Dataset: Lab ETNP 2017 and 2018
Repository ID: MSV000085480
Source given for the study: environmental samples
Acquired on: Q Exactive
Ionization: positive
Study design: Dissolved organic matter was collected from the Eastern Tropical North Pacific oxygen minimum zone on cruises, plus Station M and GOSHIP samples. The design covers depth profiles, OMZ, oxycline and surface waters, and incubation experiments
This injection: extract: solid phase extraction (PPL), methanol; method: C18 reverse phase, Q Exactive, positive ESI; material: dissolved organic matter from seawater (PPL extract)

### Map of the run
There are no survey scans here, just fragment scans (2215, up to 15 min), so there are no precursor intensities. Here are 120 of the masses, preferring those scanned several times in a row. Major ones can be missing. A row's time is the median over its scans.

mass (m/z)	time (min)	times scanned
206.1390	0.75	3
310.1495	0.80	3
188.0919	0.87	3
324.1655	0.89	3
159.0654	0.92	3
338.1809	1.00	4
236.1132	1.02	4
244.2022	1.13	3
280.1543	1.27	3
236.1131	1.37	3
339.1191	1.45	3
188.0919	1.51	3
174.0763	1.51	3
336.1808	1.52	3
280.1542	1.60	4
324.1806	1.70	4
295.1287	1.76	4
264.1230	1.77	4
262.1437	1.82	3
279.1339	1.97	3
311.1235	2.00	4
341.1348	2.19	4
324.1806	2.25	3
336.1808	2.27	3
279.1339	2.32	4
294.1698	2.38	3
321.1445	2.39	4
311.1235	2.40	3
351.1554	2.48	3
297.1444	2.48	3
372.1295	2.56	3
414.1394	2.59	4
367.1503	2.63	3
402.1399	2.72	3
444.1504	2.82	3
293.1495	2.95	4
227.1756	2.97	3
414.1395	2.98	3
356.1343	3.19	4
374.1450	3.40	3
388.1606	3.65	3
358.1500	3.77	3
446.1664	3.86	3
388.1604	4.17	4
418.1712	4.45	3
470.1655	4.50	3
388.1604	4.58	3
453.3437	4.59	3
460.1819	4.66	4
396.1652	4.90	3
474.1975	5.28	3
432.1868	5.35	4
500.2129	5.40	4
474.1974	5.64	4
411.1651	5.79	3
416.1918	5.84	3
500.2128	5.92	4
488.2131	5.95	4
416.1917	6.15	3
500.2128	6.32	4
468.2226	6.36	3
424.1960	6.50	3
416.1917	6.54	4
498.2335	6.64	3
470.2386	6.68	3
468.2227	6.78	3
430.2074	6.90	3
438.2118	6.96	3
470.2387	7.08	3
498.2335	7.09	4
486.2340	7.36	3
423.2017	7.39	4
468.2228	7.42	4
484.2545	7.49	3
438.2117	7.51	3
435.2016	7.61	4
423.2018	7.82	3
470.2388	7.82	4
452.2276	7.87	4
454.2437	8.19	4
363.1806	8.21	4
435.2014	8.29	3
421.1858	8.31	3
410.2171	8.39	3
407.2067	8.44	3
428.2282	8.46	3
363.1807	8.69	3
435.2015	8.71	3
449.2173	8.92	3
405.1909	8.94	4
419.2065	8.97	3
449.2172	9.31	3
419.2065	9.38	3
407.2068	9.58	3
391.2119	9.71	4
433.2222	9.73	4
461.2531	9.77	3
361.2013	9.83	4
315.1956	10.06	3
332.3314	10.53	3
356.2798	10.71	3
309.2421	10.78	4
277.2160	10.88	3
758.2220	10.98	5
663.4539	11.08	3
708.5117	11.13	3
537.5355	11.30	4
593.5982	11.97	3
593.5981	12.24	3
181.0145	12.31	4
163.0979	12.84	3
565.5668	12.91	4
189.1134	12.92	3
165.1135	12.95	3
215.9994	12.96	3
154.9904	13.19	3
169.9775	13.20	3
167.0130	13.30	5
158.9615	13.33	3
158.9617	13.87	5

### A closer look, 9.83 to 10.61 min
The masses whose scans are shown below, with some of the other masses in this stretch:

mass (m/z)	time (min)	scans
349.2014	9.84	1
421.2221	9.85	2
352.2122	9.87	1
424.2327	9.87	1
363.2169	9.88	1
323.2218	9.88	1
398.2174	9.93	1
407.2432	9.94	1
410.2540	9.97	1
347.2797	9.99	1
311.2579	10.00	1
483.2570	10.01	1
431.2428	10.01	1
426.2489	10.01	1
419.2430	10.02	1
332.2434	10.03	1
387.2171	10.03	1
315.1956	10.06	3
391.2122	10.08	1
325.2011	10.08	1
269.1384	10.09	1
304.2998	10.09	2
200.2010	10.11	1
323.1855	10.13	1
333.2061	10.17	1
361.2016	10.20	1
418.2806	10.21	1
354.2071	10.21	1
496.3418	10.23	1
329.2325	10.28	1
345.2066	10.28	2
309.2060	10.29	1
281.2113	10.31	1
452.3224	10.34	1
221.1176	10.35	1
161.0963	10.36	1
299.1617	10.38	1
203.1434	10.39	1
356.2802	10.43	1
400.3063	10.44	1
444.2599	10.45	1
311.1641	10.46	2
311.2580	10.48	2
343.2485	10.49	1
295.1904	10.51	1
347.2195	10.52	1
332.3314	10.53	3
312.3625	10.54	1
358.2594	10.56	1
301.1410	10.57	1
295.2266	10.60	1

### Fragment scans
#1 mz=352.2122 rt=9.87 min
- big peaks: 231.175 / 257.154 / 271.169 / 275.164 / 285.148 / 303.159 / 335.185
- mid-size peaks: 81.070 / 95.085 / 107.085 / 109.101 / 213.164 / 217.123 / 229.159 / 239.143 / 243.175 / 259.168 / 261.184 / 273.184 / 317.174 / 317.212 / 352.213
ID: C19H30NO5+; most likely C19H26O5 as [M+NH4]+. No structure assigned.
Annotated peaks:
  m/z 352.213 C19H30NO5+ (precursor)
  m/z 335.185 C19H27O5+ (NH3 lost)
  m/z 317.174 C19H25O4+ (H2O + NH3 lost)
  m/z 303.159 C18H23O4+
  m/z 285.148 C18H21O3+
  m/z 275.164 C17H23O3+ (C2H7NO2 lost)
  m/z 273.184 C18H25O2+ (CH5NO3 lost)
  m/z 271.169 C18H23O2+
  m/z 261.184 C17H25O2+ (C2H5NO3 lost)
  m/z 257.154 C17H21O2+
  m/z 243.175 C17H23O+ (C2H7NO4 lost)
  m/z 239.143 C17H19O+
  m/z 231.175 C16H23O+ (C3H7NO4 lost)
  m/z 229.159 C16H21O+ (C3H9NO4 lost)
  m/z 217.123 C14H17O2+ (C5H13NO3 lost)
  m/z 213.164 C16H21+ (C3H9NO5 lost)
  m/z 109.101 C8H13+
  m/z 107.085 C8H11+
  m/z 95.085 C7H11+
  m/z 81.070 C6H9+

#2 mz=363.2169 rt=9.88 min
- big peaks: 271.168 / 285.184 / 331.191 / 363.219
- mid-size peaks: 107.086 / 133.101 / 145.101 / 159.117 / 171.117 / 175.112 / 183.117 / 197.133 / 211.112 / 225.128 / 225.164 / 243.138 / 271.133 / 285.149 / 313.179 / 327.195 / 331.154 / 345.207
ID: The ion is C21H31O5+.
Annotated peaks:
  m/z 363.219 C21H31O5+ (precursor)
  m/z 345.207 C21H29O4+ (H2O lost)
  m/z 331.191 C20H27O4+ (CH4O lost)
  m/z 327.195 C21H27O3+ (2 H2O lost)
  m/z 313.179 C20H25O3+
  m/z 285.184 C19H25O2+ (C2H6O3 lost)
  m/z 285.149 C18H21O3+
  m/z 271.168 C18H23O2+ (C3H8O3 lost)
  m/z 243.138 C16H19O2+ (C5H12O3 lost)
  m/z 225.164 C17H21+ (C4H10O5 lost)
  m/z 197.133 C15H17+ (C6H14O5 lost)
  m/z 183.117 C14H15+ (C7H16O5 lost)
  m/z 175.112 C12H15O+ (C9H16O4 lost)
  m/z 171.117 C13H15+ (C8H16O5 lost)
  m/z 159.117 C12H15+
  m/z 145.101 C11H13+
  m/z 133.101 C10H13+
  m/z 107.086 C8H11+

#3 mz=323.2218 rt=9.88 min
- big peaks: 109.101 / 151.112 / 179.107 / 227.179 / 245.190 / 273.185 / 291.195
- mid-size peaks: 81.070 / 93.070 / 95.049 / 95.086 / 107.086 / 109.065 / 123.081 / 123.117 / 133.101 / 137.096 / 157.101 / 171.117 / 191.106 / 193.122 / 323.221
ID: The ion is C19H31O4+.
Annotated peaks:
  m/z 323.221 C19H31O4+ (precursor)
  m/z 291.195 C18H27O3+ (CH4O lost)
  m/z 273.185 C18H25O2+
  m/z 245.190 C17H25O+ (C2H6O3 lost)
  m/z 227.179 C17H23+
  m/z 193.122 C12H17O2+ (C7H14O2 lost)
  m/z 191.106 C12H15O2+ (C7H16O2 lost)
  m/z 179.107 C11H15O2+ (C8H16O2 lost)
  m/z 171.117 C13H15+
  m/z 157.101 C12H13+
  m/z 151.112 C10H15O+ (C9H16O3 lost)
  m/z 137.096 C9H13O+ (C10H18O3 lost)
  m/z 133.101 C10H13+ (C9H18O4 lost)
  m/z 123.117 C9H15+
  m/z 123.081 C8H11O+
  m/z 109.101 C8H13+
  m/z 109.065 C7H9O+
  m/z 107.086 C8H11+
  m/z 95.086 C7H11+
  m/z 95.049 C6H7O+
  m/z 93.070 C7H9+
  m/z 81.070 C6H9+

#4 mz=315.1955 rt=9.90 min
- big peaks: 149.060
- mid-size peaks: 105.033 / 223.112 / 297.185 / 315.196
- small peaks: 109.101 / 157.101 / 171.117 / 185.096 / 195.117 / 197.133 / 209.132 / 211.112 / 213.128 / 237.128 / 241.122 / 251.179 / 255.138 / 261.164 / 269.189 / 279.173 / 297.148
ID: The ion is C20H27O3+.
Annotated peaks:
  m/z 315.196 C20H27O3+ (precursor)
  m/z 297.185 C20H25O2+ (H2O lost)
  m/z 279.173 C20H23O+ (2 H2O lost)
  m/z 261.164 C20H21+ (3 H2O lost)
  m/z 255.138 C17H19O2+ (C3H8O lost)
  m/z 241.122 C16H17O2+ (C4H10O lost)
  m/z 211.112 C15H15O+ (C5H12O2 lost)
  m/z 195.117 C15H15+ (C5H12O3 lost)
  m/z 185.096 C13H13O+ (C7H14O2 lost)
  m/z 149.060 C9H9O2+ (C11H18O lost)
  m/z 109.101 C8H13+
  m/z 105.033 C7H5O+

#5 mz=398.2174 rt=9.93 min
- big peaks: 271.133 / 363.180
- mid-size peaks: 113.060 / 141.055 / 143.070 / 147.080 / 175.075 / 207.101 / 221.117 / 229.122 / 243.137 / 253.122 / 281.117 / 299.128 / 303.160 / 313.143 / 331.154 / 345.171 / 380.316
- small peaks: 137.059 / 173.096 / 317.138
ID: C20H32NO7+; most likely C20H28O7 as [M+NH4]+. No structure assigned.
Annotated peaks:
  m/z 363.180 C20H27O6+ (H2O + NH3 lost)
  m/z 345.171 C20H25O5+ (2 H2O + NH3 lost)
  m/z 331.154 C19H23O5+
  m/z 317.138 C18H21O5+
  m/z 313.143 C19H21O4+
  m/z 303.160 C18H23O4+
  m/z 299.128 C18H19O4+
  m/z 281.117 C18H17O3+
  m/z 271.133 C17H19O3+
  m/z 253.122 C17H17O2+
  m/z 221.117 C13H17O3+ (C7H15NO4 lost)
  m/z 207.101 C12H15O3+ (C8H17NO4 lost)
  m/z 175.075 C11H11O2+
  m/z 173.096 C12H13O+
  m/z 147.080 C10H11O+
  m/z 143.070 C7H11O3+
  m/z 141.055 C7H9O3+
  m/z 137.059 C8H9O2+
  m/z 113.060 C6H9O2+

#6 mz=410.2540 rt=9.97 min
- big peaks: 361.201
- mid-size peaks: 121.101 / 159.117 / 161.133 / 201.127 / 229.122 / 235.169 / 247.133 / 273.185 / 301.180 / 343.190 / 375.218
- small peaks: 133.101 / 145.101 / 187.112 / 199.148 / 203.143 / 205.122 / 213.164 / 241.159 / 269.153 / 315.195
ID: C22H36NO6+; most likely C22H32O6 as [M+NH4]+. No structure assigned.
Annotated peaks:
  m/z 375.218 C22H31O5+ (H2O + NH3 lost)
  m/z 361.201 C21H29O5+
  m/z 343.190 C21H27O4+
  m/z 315.195 C20H27O3+
  m/z 301.180 C19H25O3+
  m/z 273.185 C18H25O2+ (C4H11NO4 lost)
  m/z 247.133 C15H19O3+ (C7H17NO3 lost)
  m/z 235.169 C15H23O2+ (C7H13NO4 lost)
  m/z 213.164 C16H21+ (C6H15NO6 lost)
  m/z 205.122 C13H17O2+
  m/z 203.143 C14H19O+
  m/z 201.127 C14H17O+
  m/z 199.148 C15H19+
  m/z 187.112 C13H15O+
  m/z 161.133 C12H17+
  m/z 159.117 C12H15+
  m/z 145.101 C11H13+
  m/z 133.101 C10H13+
  m/z 121.101 C9H13+

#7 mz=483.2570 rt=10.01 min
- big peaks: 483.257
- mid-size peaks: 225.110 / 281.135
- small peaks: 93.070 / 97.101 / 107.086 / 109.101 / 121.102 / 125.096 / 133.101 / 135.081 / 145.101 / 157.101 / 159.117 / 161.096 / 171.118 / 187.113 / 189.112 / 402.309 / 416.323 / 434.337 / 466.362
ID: C23H40NaO9+; most likely C23H40O9 as [M+Na]+. No structure assigned.
Annotated peaks:
  m/z 483.257 C23H40NaO9+ (precursor)
  m/z 281.135 C13H22NaO5+
  m/z 225.110 C10H18NaO4+
  m/z 189.112 C9H17O4+
  m/z 187.113 C13H15O+
  m/z 171.118 C13H15+
  m/z 161.096 C11H13O+
  m/z 159.117 C12H15+
  m/z 157.101 C12H13+
  m/z 145.101 C11H13+
  m/z 135.081 C9H11O+
  m/z 133.101 C10H13+
  m/z 125.096 C8H13O+
  m/z 121.102 C9H13+
  m/z 109.101 C8H13+
  m/z 107.086 C8H11+
  m/z 97.101 C7H13+
  m/z 93.070 C7H9+

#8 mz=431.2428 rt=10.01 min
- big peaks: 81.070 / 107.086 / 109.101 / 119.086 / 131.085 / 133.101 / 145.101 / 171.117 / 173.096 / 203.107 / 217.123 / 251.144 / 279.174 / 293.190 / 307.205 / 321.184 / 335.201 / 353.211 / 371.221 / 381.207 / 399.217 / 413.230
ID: The ion is C25H35O6+.
Annotated peaks:
  m/z 399.217 C24H31O5+ (CH4O lost)
  m/z 381.207 C24H29O4+
  m/z 371.221 C23H31O4+ (C2H4O2 lost)
  m/z 353.211 C23H29O3+ (C2H6O3 lost)
  m/z 335.201 C23H27O2+
  m/z 321.184 C22H25O2+
  m/z 307.205 C22H27O+ (C3H8O5 lost)
  m/z 293.190 C21H25O+ (C4H10O5 lost)
  m/z 279.174 C20H23O+ (C5H12O5 lost)
  m/z 251.144 C18H19O+ (C7H16O5 lost)
  m/z 217.123 C14H17O2+
  m/z 203.107 C13H15O2+
  m/z 173.096 C12H13O+
  m/z 171.117 C13H15+
  m/z 145.101 C11H13+
  m/z 133.101 C10H13+
  m/z 131.085 C10H11+
  m/z 119.086 C9H11+
  m/z 109.101 C8H13+
  m/z 107.086 C8H11+
  m/z 81.070 C6H9+

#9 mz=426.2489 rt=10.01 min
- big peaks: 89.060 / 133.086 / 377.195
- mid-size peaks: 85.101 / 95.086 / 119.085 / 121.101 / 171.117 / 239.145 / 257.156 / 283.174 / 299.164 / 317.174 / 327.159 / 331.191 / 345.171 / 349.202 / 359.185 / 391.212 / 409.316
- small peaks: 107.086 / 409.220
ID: C22H36NO7+; most likely C22H32O7 as [M+NH4]+. No structure assigned.
Annotated peaks:
  m/z 409.220 C22H33O7+ (NH3 lost)
  m/z 391.212 C22H31O6+ (H2O + NH3 lost)
  m/z 377.195 C21H29O6+
  m/z 359.185 C21H27O5+
  m/z 349.202 C20H29O5+ (C2H7NO2 lost)
  m/z 345.171 C20H25O5+
  m/z 331.191 C20H27O4+
  m/z 327.159 C20H23O4+
  m/z 317.174 C19H25O4+
  m/z 299.164 C19H23O3+
  m/z 283.174 C12H27O7+ (C10H9N lost)
  m/z 171.117 C13H15+
  m/z 133.086 C6H13O3+
  m/z 121.101 C9H13+
  m/z 119.085 C9H11+
  m/z 107.086 C8H11+
  m/z 95.086 C7H11+
  m/z 89.060 C4H9O2+
  m/z 85.101 C6H13+

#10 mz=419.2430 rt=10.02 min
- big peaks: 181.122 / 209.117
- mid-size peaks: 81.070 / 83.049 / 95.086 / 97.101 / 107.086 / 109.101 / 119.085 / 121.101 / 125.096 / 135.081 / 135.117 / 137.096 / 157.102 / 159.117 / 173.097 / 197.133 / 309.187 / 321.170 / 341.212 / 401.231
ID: The ion is C24H35O6+.
Annotated peaks:
  m/z 401.231 C24H33O5+ (H2O lost)
  m/z 341.212 C22H29O3+ (C2H6O3 lost)
  m/z 321.170 C18H25O5+ (C6H10O lost)
  m/z 209.117 C12H17O3+
  m/z 197.133 C15H17+
  m/z 181.122 C11H17O2+
  m/z 173.097 C12H13O+
  m/z 159.117 C12H15+
  m/z 157.102 C12H13+
  m/z 137.096 C9H13O+
  m/z 135.117 C10H15+
  m/z 135.081 C9H11O+
  m/z 125.096 C8H13O+
  m/z 121.101 C9H13+
  m/z 119.085 C9H11+
  m/z 109.101 C8H13+
  m/z 107.086 C8H11+
  m/z 97.101 C7H13+
  m/z 95.086 C7H11+
  m/z 83.049 C5H7O+
  m/z 81.070 C6H9+

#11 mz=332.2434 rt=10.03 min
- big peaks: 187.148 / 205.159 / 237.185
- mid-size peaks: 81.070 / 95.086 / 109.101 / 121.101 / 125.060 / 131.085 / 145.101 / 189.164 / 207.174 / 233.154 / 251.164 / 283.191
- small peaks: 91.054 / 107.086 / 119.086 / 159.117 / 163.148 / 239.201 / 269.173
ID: C17H34NO5+; most likely C17H30O5 as [M+NH4]+. No structure assigned.
Annotated peaks:
  m/z 283.191 C16H27O4+
  m/z 251.164 C15H23O3+
  m/z 239.201 C15H27O2+ (C2H7NO3 lost)
  m/z 237.185 C15H25O2+
  m/z 233.154 C15H21O2+
  m/z 207.174 C14H23O+
  m/z 205.159 C14H21O+
  m/z 189.164 C14H21+
  m/z 187.148 C14H19+
  m/z 163.148 C12H19+
  m/z 159.117 C12H15+
  m/z 145.101 C11H13+
  m/z 131.085 C10H11+
  m/z 125.060 C7H9O2+
  m/z 121.101 C9H13+
  m/z 119.086 C9H11+
  m/z 109.101 C8H13+
  m/z 107.086 C8H11+
  m/z 95.086 C7H11+
  m/z 91.054 C7H7+
  m/z 81.070 C6H9+

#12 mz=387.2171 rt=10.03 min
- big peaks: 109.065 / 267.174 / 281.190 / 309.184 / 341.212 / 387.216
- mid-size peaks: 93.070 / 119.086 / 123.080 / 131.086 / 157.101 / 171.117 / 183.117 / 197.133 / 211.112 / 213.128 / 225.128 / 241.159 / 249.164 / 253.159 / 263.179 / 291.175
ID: The ion is C23H31O5+.
Annotated peaks:
  m/z 387.216 C23H31O5+ (precursor)
  m/z 341.212 C22H29O3+ (CH2O2 lost)
  m/z 309.184 C21H25O2+ (C2H6O3 lost)
  m/z 291.175 C21H23O+
  m/z 281.190 C20H25O+ (C3H6O4 lost)
  m/z 267.174 C19H23O+ (C4H8O4 lost)
  m/z 263.179 C20H23+ (C3H8O5 lost)
  m/z 253.159 C18H21O+ (C5H10O4 lost)
  m/z 249.164 C19H21+ (C4H10O5 lost)
  m/z 241.159 C17H21O+ (C6H10O4 lost)
  m/z 225.128 C16H17O+ (C7H14O4 lost)
  m/z 213.128 C15H17O+ (C8H14O4 lost)
  m/z 211.112 C15H15O+ (C8H16O4 lost)
  m/z 197.133 C15H17+ (C8H14O5 lost)
  m/z 183.117 C14H15+
  m/z 171.117 C13H15+
  m/z 157.101 C12H13+
  m/z 131.086 C10H11+
  m/z 123.080 C8H11O+
  m/z 119.086 C9H11+
  m/z 109.065 C7H9O+
  m/z 93.070 C7H9+

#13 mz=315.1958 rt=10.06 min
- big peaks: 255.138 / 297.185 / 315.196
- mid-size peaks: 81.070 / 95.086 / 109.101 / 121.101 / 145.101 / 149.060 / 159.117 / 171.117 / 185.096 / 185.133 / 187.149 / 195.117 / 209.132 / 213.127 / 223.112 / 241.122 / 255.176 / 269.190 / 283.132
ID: The ion is C20H27O3+.
Annotated peaks:
  m/z 315.196 C20H27O3+ (precursor)
  m/z 297.185 C20H25O2+ (H2O lost)
  m/z 269.190 C19H25O+ (CH2O2 lost)
  m/z 255.176 C18H23O+ (C2H4O2 lost)
  m/z 255.138 C17H19O2+ (C3H8O lost)
  m/z 241.122 C16H17O2+ (C4H10O lost)
  m/z 213.127 C15H17O+ (C5H10O2 lost)
  m/z 209.132 C16H17+ (C4H10O3 lost)
  m/z 195.117 C15H15+ (C5H12O3 lost)
  m/z 187.149 C14H19+ (C6H8O3 lost)
  m/z 185.133 C14H17+ (C6H10O3 lost)
  m/z 185.096 C13H13O+ (C7H14O2 lost)
  m/z 171.117 C13H15+ (C7H12O3 lost)
  m/z 159.117 C12H15+ (C8H12O3 lost)
  m/z 149.060 C9H9O2+ (C11H18O lost)
  m/z 145.101 C11H13+ (C9H14O3 lost)
  m/z 121.101 C9H13+ (C11H14O3 lost)
  m/z 109.101 C8H13+
  m/z 95.086 C7H11+
  m/z 81.070 C6H9+

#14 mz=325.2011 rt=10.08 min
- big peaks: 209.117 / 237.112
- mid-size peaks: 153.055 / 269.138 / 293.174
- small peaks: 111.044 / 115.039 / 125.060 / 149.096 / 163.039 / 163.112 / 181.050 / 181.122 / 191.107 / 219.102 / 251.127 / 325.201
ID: Ion formula probably C18H29O5+.
Annotated peaks:
  m/z 325.201 C18H29O5+ (precursor)
  m/z 293.174 C17H25O4+ (CH4O lost)
  m/z 269.138 C14H21O5+ (C4H8 lost)
  m/z 237.112 C13H17O4+ (C5H12O lost)
  m/z 209.117 C12H17O3+ (C6H12O2 lost)
  m/z 191.107 C12H15O2+ (C6H14O3 lost)
  m/z 181.050 C9H9O4+ (C9H20O lost)
  m/z 153.055 C8H9O3+ (C10H20O2 lost)
  m/z 111.044 C6H7O2+

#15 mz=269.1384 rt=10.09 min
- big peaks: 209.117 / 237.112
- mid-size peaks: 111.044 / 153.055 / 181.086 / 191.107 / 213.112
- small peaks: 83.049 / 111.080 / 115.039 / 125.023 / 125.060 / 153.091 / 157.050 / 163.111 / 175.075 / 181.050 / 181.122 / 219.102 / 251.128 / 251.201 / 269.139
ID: The ion is C14H21O5+.
Annotated peaks:
  m/z 269.139 C14H21O5+ (precursor)
  m/z 237.112 C13H17O4+ (CH4O lost)
  m/z 213.112 C11H17O4+ (C3H4O lost)
  m/z 209.117 C12H17O3+ (C2H4O2 lost)
  m/z 191.107 C12H15O2+ (C2H6O3 lost)
  m/z 181.122 C11H17O2+ (C3H4O3 lost)
  m/z 181.086 C10H13O3+ (C4H8O2 lost)
  m/z 181.050 C9H9O4+ (C5H12O lost)
  m/z 153.055 C8H9O3+ (C6H12O2 lost)
  m/z 125.023 C6H5O3+ (C8H16O2 lost)
  m/z 115.039 C5H7O3+ (C9H14O2 lost)
  m/z 111.044 C6H7O2+ (C8H14O3 lost)

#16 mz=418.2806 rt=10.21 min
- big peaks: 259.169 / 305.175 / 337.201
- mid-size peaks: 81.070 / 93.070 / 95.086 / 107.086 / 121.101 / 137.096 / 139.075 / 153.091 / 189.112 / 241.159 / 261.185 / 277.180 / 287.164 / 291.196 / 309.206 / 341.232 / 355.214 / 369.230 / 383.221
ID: C21H40NO7+; most likely C21H36O7 as [M+NH4]+. No structure assigned.
Annotated peaks:
  m/z 341.232 C19H33O5+ (C2H7NO2 lost)
  m/z 337.201 C19H29O5+
  m/z 309.206 C18H29O4+
  m/z 305.175 C18H25O4+
  m/z 291.196 C18H27O3+
  m/z 287.164 C18H23O3+
  m/z 189.112 C9H17O4+
  m/z 153.091 C9H13O2+
  m/z 139.075 C8H11O2+
  m/z 137.096 C9H13O+
  m/z 121.101 C9H13+
  m/z 107.086 C8H11+
  m/z 95.086 C7H11+
  m/z 93.070 C7H9+
  m/z 81.070 C6H9+

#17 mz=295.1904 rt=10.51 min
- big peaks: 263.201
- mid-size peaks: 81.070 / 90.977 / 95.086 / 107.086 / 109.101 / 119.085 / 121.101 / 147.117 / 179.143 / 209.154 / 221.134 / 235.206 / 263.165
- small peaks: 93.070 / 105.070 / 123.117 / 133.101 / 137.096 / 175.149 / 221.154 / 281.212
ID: The ion is C17H27O4+.
Annotated peaks:
  m/z 263.165 C16H23O3+ (CH4O lost)
  m/z 221.154 C14H21O2+ (C3H6O2 lost)
  m/z 209.154 C13H21O2+ (C4H6O2 lost)
  m/z 179.143 C12H19O+ (C5H8O3 lost)
  m/z 175.149 C13H19+ (C4H8O4 lost)
  m/z 147.117 C11H15+ (C6H12O4 lost)
  m/z 137.096 C9H13O+ (C8H14O3 lost)
  m/z 133.101 C10H13+ (C7H14O4 lost)
  m/z 123.117 C9H15+ (C8H12O4 lost)
  m/z 121.101 C9H13+ (C8H14O4 lost)
  m/z 119.085 C9H11+ (C8H16O4 lost)
  m/z 109.101 C8H13+ (C9H14O4 lost)
  m/z 107.086 C8H11+ (C9H16O4 lost)
  m/z 105.070 C8H9+ (C9H18O4 lost)
  m/z 95.086 C7H11+
  m/z 93.070 C7H9+
  m/z 81.070 C6H9+

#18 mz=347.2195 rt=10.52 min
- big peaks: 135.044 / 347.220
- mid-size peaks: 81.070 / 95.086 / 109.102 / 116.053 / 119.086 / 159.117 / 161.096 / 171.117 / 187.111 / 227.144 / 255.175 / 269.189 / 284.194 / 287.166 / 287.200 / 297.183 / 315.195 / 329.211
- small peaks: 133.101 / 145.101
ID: Ion formula probably C21H31O4+.
Annotated peaks:
  m/z 347.220 C21H31O4+ (precursor)
  m/z 329.211 C21H29O3+ (H2O lost)
  m/z 315.195 C20H27O3+ (CH4O lost)
  m/z 287.200 C19H27O2+ (C2H4O2 lost)
  m/z 269.189 C19H25O+ (C2H6O3 lost)
  m/z 255.175 C18H23O+ (C3H8O3 lost)
  m/z 227.144 C16H19O+ (C5H12O3 lost)
  m/z 187.111 C13H15O+ (C8H16O3 lost)
  m/z 171.117 C13H15+ (C8H16O4 lost)
  m/z 161.096 C11H13O+ (C10H18O3 lost)
  m/z 159.117 C12H15+ (C9H16O4 lost)
  m/z 145.101 C11H13+
  m/z 135.044 C8H7O2+
  m/z 133.101 C10H13+
  m/z 119.086 C9H11+
  m/z 109.102 C8H13+
  m/z 95.086 C7H11+
  m/z 81.070 C6H9+

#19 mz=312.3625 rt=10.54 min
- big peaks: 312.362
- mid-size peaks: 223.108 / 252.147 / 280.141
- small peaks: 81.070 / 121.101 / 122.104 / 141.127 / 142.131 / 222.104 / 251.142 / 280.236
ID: By mass alone: 81.070 C6H9+.

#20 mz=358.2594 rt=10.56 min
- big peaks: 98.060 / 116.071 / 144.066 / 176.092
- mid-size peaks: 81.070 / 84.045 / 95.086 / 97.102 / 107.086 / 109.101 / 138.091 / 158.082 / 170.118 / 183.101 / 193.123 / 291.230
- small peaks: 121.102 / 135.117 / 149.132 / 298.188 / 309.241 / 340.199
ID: C19H36NO5+; most likely C19H35NO5 as [M+H]+. No structure assigned. Likely class: Carboxylic acids and derivatives.
Annotated peaks:
  m/z 193.123 C12H17O2+
  m/z 183.101 C10H15O3+ (C9H21NO2 lost)
  m/z 176.092 C7H14NO4+ (C12H22O lost)
  m/z 170.118 C9H16NO2+ (C10H20O3 lost)
  m/z 158.082 C7H12NO3+
  m/z 149.132 C11H17+
  m/z 144.066 C6H10NO3+
  m/z 138.091 C8H12NO+
  m/z 135.117 C10H15+
  m/z 121.102 C9H13+
  m/z 116.071 C5H10NO2+
  m/z 109.101 C8H13+
  m/z 107.086 C8H11+
  m/z 98.060 C5H8NO+
  m/z 97.102 C7H13+
  m/z 95.086 C7H11+
  m/z 84.045 C4H6NO+
  m/z 81.070 C6H9+

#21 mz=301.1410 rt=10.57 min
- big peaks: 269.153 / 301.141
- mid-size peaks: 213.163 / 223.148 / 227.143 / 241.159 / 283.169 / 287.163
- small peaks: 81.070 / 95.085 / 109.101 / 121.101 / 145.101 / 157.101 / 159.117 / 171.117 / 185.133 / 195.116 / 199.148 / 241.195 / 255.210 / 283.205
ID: Ion formula probably C16H22NaO4+. A better scan would help confirm this.

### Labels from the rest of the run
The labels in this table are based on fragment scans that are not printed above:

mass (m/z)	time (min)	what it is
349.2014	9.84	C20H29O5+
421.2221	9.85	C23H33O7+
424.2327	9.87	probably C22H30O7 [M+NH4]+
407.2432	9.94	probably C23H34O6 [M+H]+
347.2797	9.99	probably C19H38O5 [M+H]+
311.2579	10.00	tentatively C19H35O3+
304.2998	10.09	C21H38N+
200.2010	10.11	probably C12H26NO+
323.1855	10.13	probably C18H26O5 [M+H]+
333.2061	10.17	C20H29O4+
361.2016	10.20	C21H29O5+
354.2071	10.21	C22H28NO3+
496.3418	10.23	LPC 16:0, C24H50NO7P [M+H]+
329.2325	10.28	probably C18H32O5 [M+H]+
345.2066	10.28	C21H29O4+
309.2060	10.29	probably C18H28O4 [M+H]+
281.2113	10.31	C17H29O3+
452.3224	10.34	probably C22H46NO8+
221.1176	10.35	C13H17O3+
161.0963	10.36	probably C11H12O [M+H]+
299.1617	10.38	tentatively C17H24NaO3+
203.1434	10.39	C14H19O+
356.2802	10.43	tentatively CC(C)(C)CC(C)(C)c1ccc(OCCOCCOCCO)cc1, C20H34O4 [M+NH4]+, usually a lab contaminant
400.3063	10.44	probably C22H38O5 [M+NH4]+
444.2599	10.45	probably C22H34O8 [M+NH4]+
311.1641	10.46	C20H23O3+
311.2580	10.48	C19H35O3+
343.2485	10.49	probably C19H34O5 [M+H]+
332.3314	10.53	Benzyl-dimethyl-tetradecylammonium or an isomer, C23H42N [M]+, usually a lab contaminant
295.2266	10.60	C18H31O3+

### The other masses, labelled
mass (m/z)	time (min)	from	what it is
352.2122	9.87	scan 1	probably C19H26O5 [M+NH4]+
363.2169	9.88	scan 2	C21H31O5+
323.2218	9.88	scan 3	C19H31O4+
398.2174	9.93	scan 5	probably C20H28O7 [M+NH4]+
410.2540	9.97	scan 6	probably C22H32O6 [M+NH4]+
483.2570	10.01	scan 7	probably C23H40O9 [M+Na]+
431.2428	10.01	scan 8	C25H35O6+
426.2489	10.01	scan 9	probably C22H32O7 [M+NH4]+
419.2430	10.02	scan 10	C24H35O6+
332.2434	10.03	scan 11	probably C17H30O5 [M+NH4]+
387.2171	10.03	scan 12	C23H31O5+
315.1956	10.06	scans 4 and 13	C20H27O3+
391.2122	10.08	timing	probably [M+H-H2O]+ of the molecule that gives 426.2489 (C22H32O7)
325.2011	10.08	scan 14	tentatively C18H29O5+
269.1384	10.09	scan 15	C14H21O5+
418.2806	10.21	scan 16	probably C21H36O7 [M+NH4]+
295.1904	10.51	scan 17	C17H27O4+
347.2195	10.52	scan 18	tentatively C21H31O4+
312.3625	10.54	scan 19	no label
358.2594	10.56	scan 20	probably C19H35NO5 [M+H]+
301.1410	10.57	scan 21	tentatively C16H22NaO4+

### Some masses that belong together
- At 10.01 min, 2 masses probably come from one molecule, C22H32O7: 426.2489 [M+NH4]+ and 391.2122 [M+H-H2O]+.